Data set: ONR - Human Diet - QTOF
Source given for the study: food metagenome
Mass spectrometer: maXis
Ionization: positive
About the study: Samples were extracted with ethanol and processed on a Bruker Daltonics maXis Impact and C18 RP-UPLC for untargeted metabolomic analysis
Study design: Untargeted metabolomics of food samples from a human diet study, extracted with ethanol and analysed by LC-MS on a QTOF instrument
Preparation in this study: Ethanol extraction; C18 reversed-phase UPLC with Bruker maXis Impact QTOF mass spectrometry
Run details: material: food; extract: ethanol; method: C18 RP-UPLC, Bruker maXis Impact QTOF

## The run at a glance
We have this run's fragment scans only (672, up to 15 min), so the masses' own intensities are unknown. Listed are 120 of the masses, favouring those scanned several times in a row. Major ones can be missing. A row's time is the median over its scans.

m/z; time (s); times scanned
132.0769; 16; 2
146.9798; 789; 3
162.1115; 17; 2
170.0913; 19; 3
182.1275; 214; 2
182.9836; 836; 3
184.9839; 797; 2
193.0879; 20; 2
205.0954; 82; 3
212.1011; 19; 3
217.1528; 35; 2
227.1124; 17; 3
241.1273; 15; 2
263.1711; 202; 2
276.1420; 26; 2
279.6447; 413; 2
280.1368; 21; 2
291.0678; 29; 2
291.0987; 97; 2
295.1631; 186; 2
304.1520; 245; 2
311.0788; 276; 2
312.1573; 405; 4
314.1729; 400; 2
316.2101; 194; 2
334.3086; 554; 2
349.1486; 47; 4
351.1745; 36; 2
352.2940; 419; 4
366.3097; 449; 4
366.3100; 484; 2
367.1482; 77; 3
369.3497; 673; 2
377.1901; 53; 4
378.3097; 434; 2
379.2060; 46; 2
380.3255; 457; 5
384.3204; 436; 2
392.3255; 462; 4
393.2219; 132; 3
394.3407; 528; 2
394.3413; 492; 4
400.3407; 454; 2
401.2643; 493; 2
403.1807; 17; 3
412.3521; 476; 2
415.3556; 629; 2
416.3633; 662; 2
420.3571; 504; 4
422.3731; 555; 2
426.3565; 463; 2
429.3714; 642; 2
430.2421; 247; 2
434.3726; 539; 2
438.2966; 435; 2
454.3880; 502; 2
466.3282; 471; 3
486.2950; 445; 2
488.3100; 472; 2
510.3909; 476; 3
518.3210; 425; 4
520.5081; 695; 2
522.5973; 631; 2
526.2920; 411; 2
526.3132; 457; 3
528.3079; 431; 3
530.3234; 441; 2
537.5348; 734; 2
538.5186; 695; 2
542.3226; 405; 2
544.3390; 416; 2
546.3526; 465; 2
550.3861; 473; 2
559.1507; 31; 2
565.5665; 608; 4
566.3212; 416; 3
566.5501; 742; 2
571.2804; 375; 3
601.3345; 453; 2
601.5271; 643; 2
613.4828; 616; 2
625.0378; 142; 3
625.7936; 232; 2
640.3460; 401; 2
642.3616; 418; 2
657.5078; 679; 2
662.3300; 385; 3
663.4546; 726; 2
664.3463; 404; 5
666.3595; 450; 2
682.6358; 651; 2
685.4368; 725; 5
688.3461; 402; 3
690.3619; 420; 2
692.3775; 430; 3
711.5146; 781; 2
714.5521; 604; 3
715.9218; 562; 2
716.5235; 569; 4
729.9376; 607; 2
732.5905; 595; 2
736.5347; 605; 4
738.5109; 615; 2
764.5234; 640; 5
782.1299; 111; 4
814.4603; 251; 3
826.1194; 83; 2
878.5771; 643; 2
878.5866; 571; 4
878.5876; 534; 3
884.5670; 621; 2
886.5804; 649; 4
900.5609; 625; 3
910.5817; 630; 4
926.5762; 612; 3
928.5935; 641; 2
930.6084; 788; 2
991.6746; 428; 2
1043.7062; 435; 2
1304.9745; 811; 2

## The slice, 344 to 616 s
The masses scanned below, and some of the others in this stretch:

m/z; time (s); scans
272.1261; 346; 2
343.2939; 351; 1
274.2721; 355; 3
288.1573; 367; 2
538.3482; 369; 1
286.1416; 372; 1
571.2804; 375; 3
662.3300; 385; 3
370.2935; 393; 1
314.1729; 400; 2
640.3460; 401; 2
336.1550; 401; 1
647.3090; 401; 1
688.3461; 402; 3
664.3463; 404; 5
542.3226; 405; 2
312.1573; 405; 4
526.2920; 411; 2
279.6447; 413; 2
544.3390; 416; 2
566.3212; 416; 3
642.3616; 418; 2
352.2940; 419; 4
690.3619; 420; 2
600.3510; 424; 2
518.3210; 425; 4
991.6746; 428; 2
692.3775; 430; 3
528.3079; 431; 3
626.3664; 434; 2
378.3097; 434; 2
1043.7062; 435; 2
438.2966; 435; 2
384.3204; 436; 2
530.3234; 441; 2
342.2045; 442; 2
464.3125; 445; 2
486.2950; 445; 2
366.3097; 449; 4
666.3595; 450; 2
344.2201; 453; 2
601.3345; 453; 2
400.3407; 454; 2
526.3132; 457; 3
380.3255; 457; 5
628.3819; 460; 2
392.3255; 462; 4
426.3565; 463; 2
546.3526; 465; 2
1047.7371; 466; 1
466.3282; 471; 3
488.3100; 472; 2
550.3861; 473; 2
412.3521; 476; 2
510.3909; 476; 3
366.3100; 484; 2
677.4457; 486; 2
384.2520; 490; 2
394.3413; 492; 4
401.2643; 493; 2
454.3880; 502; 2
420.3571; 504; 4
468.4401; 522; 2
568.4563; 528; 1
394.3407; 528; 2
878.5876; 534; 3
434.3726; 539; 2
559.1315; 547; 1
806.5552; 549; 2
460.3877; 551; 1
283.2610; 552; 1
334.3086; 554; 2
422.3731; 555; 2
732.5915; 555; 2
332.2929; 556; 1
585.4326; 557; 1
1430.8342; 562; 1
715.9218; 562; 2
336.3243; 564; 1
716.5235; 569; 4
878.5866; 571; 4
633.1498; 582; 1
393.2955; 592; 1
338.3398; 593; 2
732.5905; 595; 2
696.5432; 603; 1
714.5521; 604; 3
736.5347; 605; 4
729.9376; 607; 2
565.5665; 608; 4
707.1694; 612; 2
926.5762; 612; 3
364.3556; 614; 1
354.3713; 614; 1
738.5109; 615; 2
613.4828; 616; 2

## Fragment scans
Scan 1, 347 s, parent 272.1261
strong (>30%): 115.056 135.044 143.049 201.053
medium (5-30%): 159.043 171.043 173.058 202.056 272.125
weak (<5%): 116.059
Neutral formula C16H17NO3 ([M+H]+); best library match Piperyline, SMILES O=C(C=CC=Cc1ccc2c(c1)OCO2)N1CCCC1. Class: Benzodioxoles.
Fragment ions:
272.125 C16H18NO3+ (precursor)
201.053 C12H9O3+
173.058 C11H9O2+
171.043 C11H7O2+
159.043 C10H7O2+
143.049 C10H7O+
135.044 C8H7O2+
115.056 C9H7+

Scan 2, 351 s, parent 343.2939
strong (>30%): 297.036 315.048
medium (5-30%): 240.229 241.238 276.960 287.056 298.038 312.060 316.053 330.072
Ion formula probably C19H39N2O3+. Some main peaks are unassigned, so the spectrum may be mixed.

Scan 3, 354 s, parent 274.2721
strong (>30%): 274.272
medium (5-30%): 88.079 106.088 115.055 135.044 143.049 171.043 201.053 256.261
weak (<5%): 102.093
The ion is C16H36NO2+.

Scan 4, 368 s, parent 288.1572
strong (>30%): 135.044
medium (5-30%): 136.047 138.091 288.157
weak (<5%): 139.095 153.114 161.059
C17H21NO3, seen as [M+H]+. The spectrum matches Piperanine, O=C(C=CCCc1ccc2c(c1)OCO2)N1CCCCC1 (MSI level 2).
Fragment ions:
288.157 C17H22NO3+ (precursor)
161.059 C10H9O2+
138.091 C8H12NO+
135.044 C8H7O2+ methylenedioxybenzyl or methoxybenzoyl

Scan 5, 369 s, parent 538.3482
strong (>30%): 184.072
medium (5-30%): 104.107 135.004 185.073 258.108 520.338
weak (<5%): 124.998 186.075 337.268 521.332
Ion C26H53NO8P+, likely [M+H]+ of C26H52NO8P; structure open. (p = 0.96).
Fragment ions:
520.338 C26H51NO7P+
258.108 C8H21NO6P+
184.072 C5H15NO4P+
124.998 C2H6O4P+
104.107 C5H14NO+

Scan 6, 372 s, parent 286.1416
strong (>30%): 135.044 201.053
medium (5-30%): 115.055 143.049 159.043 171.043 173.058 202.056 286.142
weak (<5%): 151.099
[M+H]+, C17H19NO3, O=C(C=CC=Cc1ccc2c(c1)OCO2)N1CCCCC1, Piperine [level 2]. Class: Alkaloids and derivatives.
Fragment ions:
286.142 C17H20NO3+ (precursor)
201.053 C12H9O3+
173.058 C11H9O2+
171.043 C11H7O2+
159.043 C10H7O2+
143.049 C10H7O+
135.044 C8H7O2+
115.055 C9H7+

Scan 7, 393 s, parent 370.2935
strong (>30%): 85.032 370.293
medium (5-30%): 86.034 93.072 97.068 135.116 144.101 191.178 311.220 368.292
Ion formula probably C21H40NO4+. This spectrum alone may not be enough to confirm it. Some main peaks are unassigned, so the spectrum may be mixed.

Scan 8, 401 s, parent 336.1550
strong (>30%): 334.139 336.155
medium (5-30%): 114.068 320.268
The ion is C19H23NNaO3+. Another ion of the same compound would help confirm this.

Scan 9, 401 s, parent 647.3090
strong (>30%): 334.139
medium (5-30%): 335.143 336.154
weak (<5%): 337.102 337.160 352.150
Ion formula probably C31H52O12P+. Another ion of the same compound would help confirm this. (p = 0.52)

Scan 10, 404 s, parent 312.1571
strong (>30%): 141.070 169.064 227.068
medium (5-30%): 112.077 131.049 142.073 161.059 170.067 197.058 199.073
The ion is C19H22NO3+. (p = 0.93). Likely class: Benzodioxoles. A better scan would help confirm this.
Fragment ions:
227.068 C14H11O3+
199.073 C13H11O2+
197.058 C13H9O2+
169.064 C12H9O+
161.059 C10H9O2+
141.070 C11H9+
131.049 C9H7O+
112.077 C6H10NO+

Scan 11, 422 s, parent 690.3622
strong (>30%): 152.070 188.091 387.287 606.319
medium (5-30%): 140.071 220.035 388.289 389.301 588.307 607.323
Ranked ion formulas (unconfirmed): C37H56NO9S+, score 0.22.

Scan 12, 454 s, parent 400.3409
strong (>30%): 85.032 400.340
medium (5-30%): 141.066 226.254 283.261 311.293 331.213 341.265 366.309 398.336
The ion is C23H46NO4+.

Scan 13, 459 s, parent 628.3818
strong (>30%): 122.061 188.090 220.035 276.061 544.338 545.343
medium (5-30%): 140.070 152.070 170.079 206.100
Ranked ion formulas (unconfirmed): C36H54NO8+, score 0.13.

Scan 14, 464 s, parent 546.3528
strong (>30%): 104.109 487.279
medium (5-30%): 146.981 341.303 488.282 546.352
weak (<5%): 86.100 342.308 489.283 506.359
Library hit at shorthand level: LPC 18:0 | C26H54NO7P | [M+Na]+. (lysophosphatidylcholine).
Fragment ions:
546.352 C26H54NNaO7P+ (precursor)
487.279 C23H45NaO7P+
341.303 C21H41O3+
146.981 C2H5NaO4P+

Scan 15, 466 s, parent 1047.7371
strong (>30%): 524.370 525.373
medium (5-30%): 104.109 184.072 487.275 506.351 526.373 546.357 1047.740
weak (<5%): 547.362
Elutes with scan 14, and the two masses fit one molecule, C26H54NO7P, as [M+Na]+ there and [2M+H]+ here. So this ion is probably C52H109N2O14P2+.

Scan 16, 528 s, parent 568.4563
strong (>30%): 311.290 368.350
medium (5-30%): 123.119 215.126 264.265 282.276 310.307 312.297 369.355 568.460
Ion C33H62NO6+, likely [M+H]+ of C33H61NO6; structure open. (p = 0.80).
Fragment ions:
568.460 C33H62NO6+ (precursor)
368.350 C23H46NO2+
310.307 C20H40NO+
282.276 C18H36NO+
264.265 C18H34N+
215.126 C11H19O4+
123.119 C9H15+
Ranked candidates for C33H61NO6 [M+H]+:
0.21 CCCCCCCCCCCCCCCCCC(=O)OCCN1C(C)(C)CC(OC(=O)CCC(=O)O)CC1(C)C (in silico)
0.79 not listed

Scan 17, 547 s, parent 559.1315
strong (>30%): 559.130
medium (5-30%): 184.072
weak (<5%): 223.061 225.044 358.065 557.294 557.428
Likely siloxane background ion. A better scan would help confirm this. (p = 0.93)

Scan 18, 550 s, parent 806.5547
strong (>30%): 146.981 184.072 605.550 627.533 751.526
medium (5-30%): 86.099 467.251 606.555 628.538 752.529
Ion formula probably C44H82NNaO8P+. (p = 0.67). Likely class: Glycerophospholipids. A better scan would help confirm this.
Fragment ions:
146.981 C2H5NaO4P+

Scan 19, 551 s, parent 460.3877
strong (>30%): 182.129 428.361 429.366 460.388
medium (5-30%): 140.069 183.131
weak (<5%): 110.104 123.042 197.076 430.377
Neutral losses: CH4O to 428.361. Ranked ion formulas (unconfirmed): C28H50N3O2+, score 0.48.

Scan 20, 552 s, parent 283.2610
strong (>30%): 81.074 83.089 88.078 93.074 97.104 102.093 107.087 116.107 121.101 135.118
The ion is C18H35O2+. Some main peaks are unassigned, so the spectrum may be mixed.

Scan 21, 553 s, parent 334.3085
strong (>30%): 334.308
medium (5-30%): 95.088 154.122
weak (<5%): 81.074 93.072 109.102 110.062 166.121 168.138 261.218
Ion formula probably C22H40NO+. (p = 0.89).
Fragment ions:
334.308 C22H40NO+ (precursor)
261.218 C18H29O+
168.138 C10H18NO+
166.121 C10H16NO+
154.122 C9H16NO+
109.102 C8H13+

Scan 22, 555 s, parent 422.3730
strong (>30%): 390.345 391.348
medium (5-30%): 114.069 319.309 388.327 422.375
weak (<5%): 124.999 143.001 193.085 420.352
Neutral losses: CH4O to 390.345. Ranked ion formulas (unconfirmed): C25H48N3O2+, score 0.17.

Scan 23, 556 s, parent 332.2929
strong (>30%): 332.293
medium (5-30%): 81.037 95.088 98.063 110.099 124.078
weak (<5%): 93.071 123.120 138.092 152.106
Ion formula probably C22H38NO+. A better scan would help confirm this.

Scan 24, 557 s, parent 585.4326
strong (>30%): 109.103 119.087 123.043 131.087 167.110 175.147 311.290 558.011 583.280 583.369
Ion formula probably C33H61O8+. (p = 0.59).
Fragment ions:
175.147 C13H19+
131.087 C10H11+
123.043 C7H7O2+
119.087 C9H11+
109.103 C8H13+
Ranked candidates for C33H60O8 [M+H]+:
0.42 PM-Toxin A, CCCCCC(O)CC(=O)CCCCCC(O)CC(=O)CCCCCC(O)CC(=O)CCCCCC(O)CC(C)=O
0.58 not listed

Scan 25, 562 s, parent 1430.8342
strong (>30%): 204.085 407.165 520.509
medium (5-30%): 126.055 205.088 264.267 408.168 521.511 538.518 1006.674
Ion C68H124N3O28+, likely [M+H]+ of C68H123N3O28; structure open. (p = 0.98). Likely class: Sphingolipids.
Fragment ions:
264.267 C18H34N+
204.085 C8H14NO5+
126.055 C6H8NO2+
Ranked candidates for C68H123N3O28 [M+H]+:
0.19 Forssman d18:1/16:0, CCCCCCCCCCCCCC=CC(O)C(COC1OC(CO)C(OC2OC(CO)C(OC3OC(CO)C(O)C(OC4OC(CO)C(O)C(OC5OC(CO)C(O)C(O)C5NC(C)=O)C4NC(C)=O)C3O)C(O)C2O)C(O)C1O)NC(=O)CCCCCCCCCCCCCCC
0.17 i-Forssman d18:1/16:0, CCCCCCCCCCCCCC=CC(O)C(COC1OC(CO)C(OC2OC(CO)C(O)C(OC3OC(CO)C(O)C(OC4OC(CO)C(O)C(OC5OC(CO)C(O)C(O)C5NC(C)=O)C4NC(C)=O)C3O)C2O)C(O)C1O)NC(=O)CCCCCCCCCCCCCCC
0.04 CCCCCCCCCCCCCC=CC(O)C(COC1OC(CO)C(OC2OC(CO)C(OC3OC(CO)C(O)C(OC4OC(COC5OC(CO)C(O)C(O)C5NC(C)=O)C(O)C(O)C4NC(C)=O)C3O)C(O)C2O)C(O)C1O)NC(=O)CCCCCCCCCCCCCCC
0.60 not listed

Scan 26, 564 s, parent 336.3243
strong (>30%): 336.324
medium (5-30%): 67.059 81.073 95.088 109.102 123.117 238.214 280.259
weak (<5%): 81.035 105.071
Ion formula probably C22H42NO+. A better scan would help confirm this. (p = 0.73).
Fragment ions:
336.324 C22H42NO+ (precursor)
238.214 C15H28NO+
123.117 C9H15+
109.102 C8H13+
105.071 C8H9+

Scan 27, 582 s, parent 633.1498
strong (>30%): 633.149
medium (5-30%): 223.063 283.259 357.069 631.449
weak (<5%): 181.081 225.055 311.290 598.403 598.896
Likely siloxane background ion. A better scan would help confirm this. (p = 0.93)

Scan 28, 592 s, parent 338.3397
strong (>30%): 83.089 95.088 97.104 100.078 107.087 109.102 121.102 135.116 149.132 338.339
Ion C22H44NO+, likely [M+H]+ of C22H43NO; structure open. (p = 0.97). Likely class: Fatty Acyls.
Fragment ions:
338.339 C22H44NO+ (precursor)
149.132 C11H17+
135.116 C10H15+
121.102 C9H13+
109.102 C8H13+

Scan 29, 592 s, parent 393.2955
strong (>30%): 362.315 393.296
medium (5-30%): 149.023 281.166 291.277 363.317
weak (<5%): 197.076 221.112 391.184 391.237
Ion formula probably C22H42NaO4+. A better scan would help confirm this.

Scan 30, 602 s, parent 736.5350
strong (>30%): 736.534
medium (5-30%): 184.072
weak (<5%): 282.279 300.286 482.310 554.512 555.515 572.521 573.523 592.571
Ranked ion formulas (unconfirmed): C40H75NNaO9+, score 0.11.

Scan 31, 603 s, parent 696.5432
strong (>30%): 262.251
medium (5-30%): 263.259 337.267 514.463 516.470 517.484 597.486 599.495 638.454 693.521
Ion C40H74NO8+, likely [M+H]+ of C40H73NO8; structure open. (p = 0.81). Likely class: Sphingolipids.
Fragment ions:
599.495 C39H67O4+
597.486 C39H65O4+
517.484 C31H65O5+
514.463 C34H60NO2+
262.251 C18H32N+

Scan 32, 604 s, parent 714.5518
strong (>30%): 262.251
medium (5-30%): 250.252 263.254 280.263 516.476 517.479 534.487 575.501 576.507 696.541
Tentatively the lipid HexCer 34:2;O3 (C40H75NO9, [M+H]+). (p = 0.52).
Fragment ions:
696.541 C40H74NO8+
575.501 C37H67O4+
534.487 C34H64NO3+
516.476 C34H62NO2+
280.263 C18H34NO+
262.251 C18H32N+
250.252 C17H32N+

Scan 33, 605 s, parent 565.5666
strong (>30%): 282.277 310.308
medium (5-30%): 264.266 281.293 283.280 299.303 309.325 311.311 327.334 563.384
Tentatively N-[2-(hexadecanoylamino)ethyl]octadecanamide, CCCCCCCCCCCCCCCCCC(=O)NCCNC(=O)CCCCCCCCCCCCCCC or a related isomer (C36H72N2O2, [M+H]+). (p = 0.52).
Fragment ions:
327.334 C20H43N2O+
310.308 C20H40NO+
309.325 C20H41N2+
299.303 C18H39N2O+
282.277 C18H36NO+
281.293 C18H37N2+
264.266 C18H34N+
Ranked candidates for C36H72N2O2 [M+H]+:
0.48 N-[2-(hexadecanoylamino)ethyl]octadecanamide, CCCCCCCCCCCCCCCCCC(=O)NCCNC(=O)CCCCCCCCCCCCCCC
0.52 not listed

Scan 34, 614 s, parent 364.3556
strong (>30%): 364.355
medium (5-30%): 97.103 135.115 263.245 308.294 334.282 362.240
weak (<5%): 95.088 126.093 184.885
Ion formula probably C24H46NO+. A better scan would help confirm this.

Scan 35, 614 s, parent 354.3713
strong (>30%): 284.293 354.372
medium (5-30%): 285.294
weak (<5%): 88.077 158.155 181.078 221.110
Ion C23H48NO+, likely [M+H]+ of C23H47NO; structure open. (p = 0.99). Likely class: Fatty Acyls.
Fragment ions:
354.372 C23H48NO+ (precursor)
284.293 C18H38NO+
158.155 C9H20NO+
88.077 C4H10NO+

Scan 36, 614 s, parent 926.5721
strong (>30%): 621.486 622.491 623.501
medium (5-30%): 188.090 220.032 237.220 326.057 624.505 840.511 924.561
Ion formula probably C49H85NO13P+. (p = 0.76).
Fragment ions:
840.511 C48H75NO9P+
237.220 C16H29O+
188.090 C8H14NO4+

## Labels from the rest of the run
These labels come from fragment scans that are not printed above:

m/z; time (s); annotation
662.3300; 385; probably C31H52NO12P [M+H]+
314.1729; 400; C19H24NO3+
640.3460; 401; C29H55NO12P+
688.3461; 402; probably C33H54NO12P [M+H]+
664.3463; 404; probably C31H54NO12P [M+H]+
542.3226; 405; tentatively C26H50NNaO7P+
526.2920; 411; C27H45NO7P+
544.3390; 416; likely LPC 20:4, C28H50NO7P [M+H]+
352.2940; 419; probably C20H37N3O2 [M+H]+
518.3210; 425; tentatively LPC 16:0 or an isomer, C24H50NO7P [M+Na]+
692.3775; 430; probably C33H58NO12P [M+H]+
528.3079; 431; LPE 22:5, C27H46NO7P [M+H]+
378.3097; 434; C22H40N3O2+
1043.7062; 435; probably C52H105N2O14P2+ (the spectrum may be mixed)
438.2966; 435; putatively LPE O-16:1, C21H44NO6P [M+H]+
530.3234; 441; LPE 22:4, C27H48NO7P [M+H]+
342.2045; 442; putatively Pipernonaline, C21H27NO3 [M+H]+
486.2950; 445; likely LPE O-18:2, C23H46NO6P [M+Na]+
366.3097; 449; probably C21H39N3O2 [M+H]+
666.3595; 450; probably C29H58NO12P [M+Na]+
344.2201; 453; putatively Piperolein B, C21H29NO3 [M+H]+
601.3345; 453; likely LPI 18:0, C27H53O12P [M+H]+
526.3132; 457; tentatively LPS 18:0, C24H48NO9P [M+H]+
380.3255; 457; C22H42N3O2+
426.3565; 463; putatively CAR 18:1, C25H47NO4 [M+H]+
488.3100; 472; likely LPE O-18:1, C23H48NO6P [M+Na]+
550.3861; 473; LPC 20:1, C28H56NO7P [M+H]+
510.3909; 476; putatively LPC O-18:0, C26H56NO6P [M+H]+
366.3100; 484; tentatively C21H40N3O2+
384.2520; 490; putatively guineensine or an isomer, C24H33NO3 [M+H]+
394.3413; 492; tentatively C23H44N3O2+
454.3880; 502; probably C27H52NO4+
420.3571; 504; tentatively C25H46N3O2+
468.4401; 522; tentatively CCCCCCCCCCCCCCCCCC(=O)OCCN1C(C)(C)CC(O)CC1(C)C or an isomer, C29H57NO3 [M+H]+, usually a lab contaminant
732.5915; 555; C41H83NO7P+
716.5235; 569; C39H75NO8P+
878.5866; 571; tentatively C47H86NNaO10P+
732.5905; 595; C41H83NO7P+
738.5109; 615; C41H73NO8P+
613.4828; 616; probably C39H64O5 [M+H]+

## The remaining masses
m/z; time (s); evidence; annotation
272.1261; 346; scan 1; putatively Piperyline, C16H17NO3 [M+H]+
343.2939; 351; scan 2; tentatively C19H39N2O3+ (the spectrum may be mixed)
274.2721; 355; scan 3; probably C16H36NO2+
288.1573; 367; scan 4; putatively Piperanine, C17H21NO3 [M+H]+
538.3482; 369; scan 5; probably C26H52NO8P [M+H]+
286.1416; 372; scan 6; putatively Piperine, C17H19NO3 [M+H]+
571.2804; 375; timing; probably [2M+H]+ of the molecule that gives 286.1416 (putatively Piperine)
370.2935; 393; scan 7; tentatively C21H40NO4+ (the spectrum may be mixed)
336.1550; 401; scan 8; probably C19H23NNaO3+
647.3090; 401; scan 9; tentatively C31H52O12P+
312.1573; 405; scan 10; probably C19H22NO3+
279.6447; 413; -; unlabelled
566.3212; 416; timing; probably [M+Na]+ of the molecule that gives 544.3390 (likely LPC 20:4)
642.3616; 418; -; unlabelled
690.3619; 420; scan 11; unlabelled
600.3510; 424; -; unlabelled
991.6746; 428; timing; probably [2M+H]+ of the molecule that gives 518.3210 (tentatively LPC 16:0 or an isomer)
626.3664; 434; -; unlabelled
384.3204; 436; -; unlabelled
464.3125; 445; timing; probably [M+H]+ of the molecule that gives 486.2950 (likely LPE O-18:2)
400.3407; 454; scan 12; probably C23H46NO4+
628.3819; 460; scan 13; unlabelled
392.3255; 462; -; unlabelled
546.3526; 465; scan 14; putatively LPC 18:0, C26H54NO7P [M+Na]+
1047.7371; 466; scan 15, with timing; probably [2M+H]+ of the molecule that gives 546.3526 (putatively LPC 18:0)
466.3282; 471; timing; probably [M+H]+ of the molecule that gives 488.3100 (likely LPE O-18:1)
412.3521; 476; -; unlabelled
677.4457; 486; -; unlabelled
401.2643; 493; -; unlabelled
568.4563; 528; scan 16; probably C33H61NO6 [M+H]+
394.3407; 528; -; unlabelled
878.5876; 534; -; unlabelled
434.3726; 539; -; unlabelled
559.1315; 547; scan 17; probably a siloxane background ion
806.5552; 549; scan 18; tentatively C44H82NNaO8P+
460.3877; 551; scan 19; unlabelled
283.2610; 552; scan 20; probably C18H35O2+ (the spectrum may be mixed)
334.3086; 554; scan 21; tentatively C22H40NO+
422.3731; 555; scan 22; unlabelled
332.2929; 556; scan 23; tentatively C22H38NO+
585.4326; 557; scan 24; tentatively C33H61O8+
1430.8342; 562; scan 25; probably C68H123N3O28 [M+H]+
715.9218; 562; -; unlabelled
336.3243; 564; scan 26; tentatively C22H42NO+
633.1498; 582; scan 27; probably a siloxane background ion
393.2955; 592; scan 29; tentatively C22H42NaO4+
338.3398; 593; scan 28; probably C22H43NO [M+H]+
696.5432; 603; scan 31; probably C40H73NO8 [M+H]+
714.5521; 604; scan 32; tentatively HexCer 34:2;O3, C40H75NO9 [M+H]+
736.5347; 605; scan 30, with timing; probably [M+Na]+ of the molecule that gives 714.5521 (tentatively HexCer 34:2;O3)
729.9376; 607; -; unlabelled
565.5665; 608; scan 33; tentatively N-[2-(hexadecanoylamino)ethyl]octadecanamide or an isomer, C36H72N2O2 [M+H]+, usually a lab contaminant
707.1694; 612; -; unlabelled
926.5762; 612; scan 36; tentatively C49H85NO13P+
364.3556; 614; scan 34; tentatively C24H46NO+
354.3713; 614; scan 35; probably C23H47NO [M+H]+

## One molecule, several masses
- At 372 s, 2 masses probably come from one molecule, putatively Piperine (C17H19NO3): 286.1416 [M+H]+ and 571.2804 [2M+H]+.
- At 416 s, 2 masses probably come from one molecule, likely LPC 20:4 (C28H50NO7P): 544.3390 [M+H]+ and 566.3212 [M+Na]+.
- At 425 s, 2 masses probably come from one molecule, tentatively LPC 16:0 or an isomer (C24H50NO7P): 518.3210 [M+Na]+ and 991.6746 [2M+H]+.
- At 445 s, 2 masses probably come from one molecule, likely LPE O-18:2 (C23H46NO6P): 486.2950 [M+Na]+ and 464.3125 [M+H]+.
- At 465 s, 2 masses probably come from one molecule, putatively LPC 18:0 (C26H54NO7P): 546.3526 [M+Na]+ and 1047.7371 [2M+H]+.
- At 472 s, 2 masses probably come from one molecule, likely LPE O-18:1 (C23H48NO6P): 488.3100 [M+Na]+ and 466.3282 [M+H]+.
- At 604 s, 2 masses probably come from one molecule, tentatively HexCer 34:2;O3 (C40H75NO9): 714.5521 [M+H]+ and 736.5347 [M+Na]+.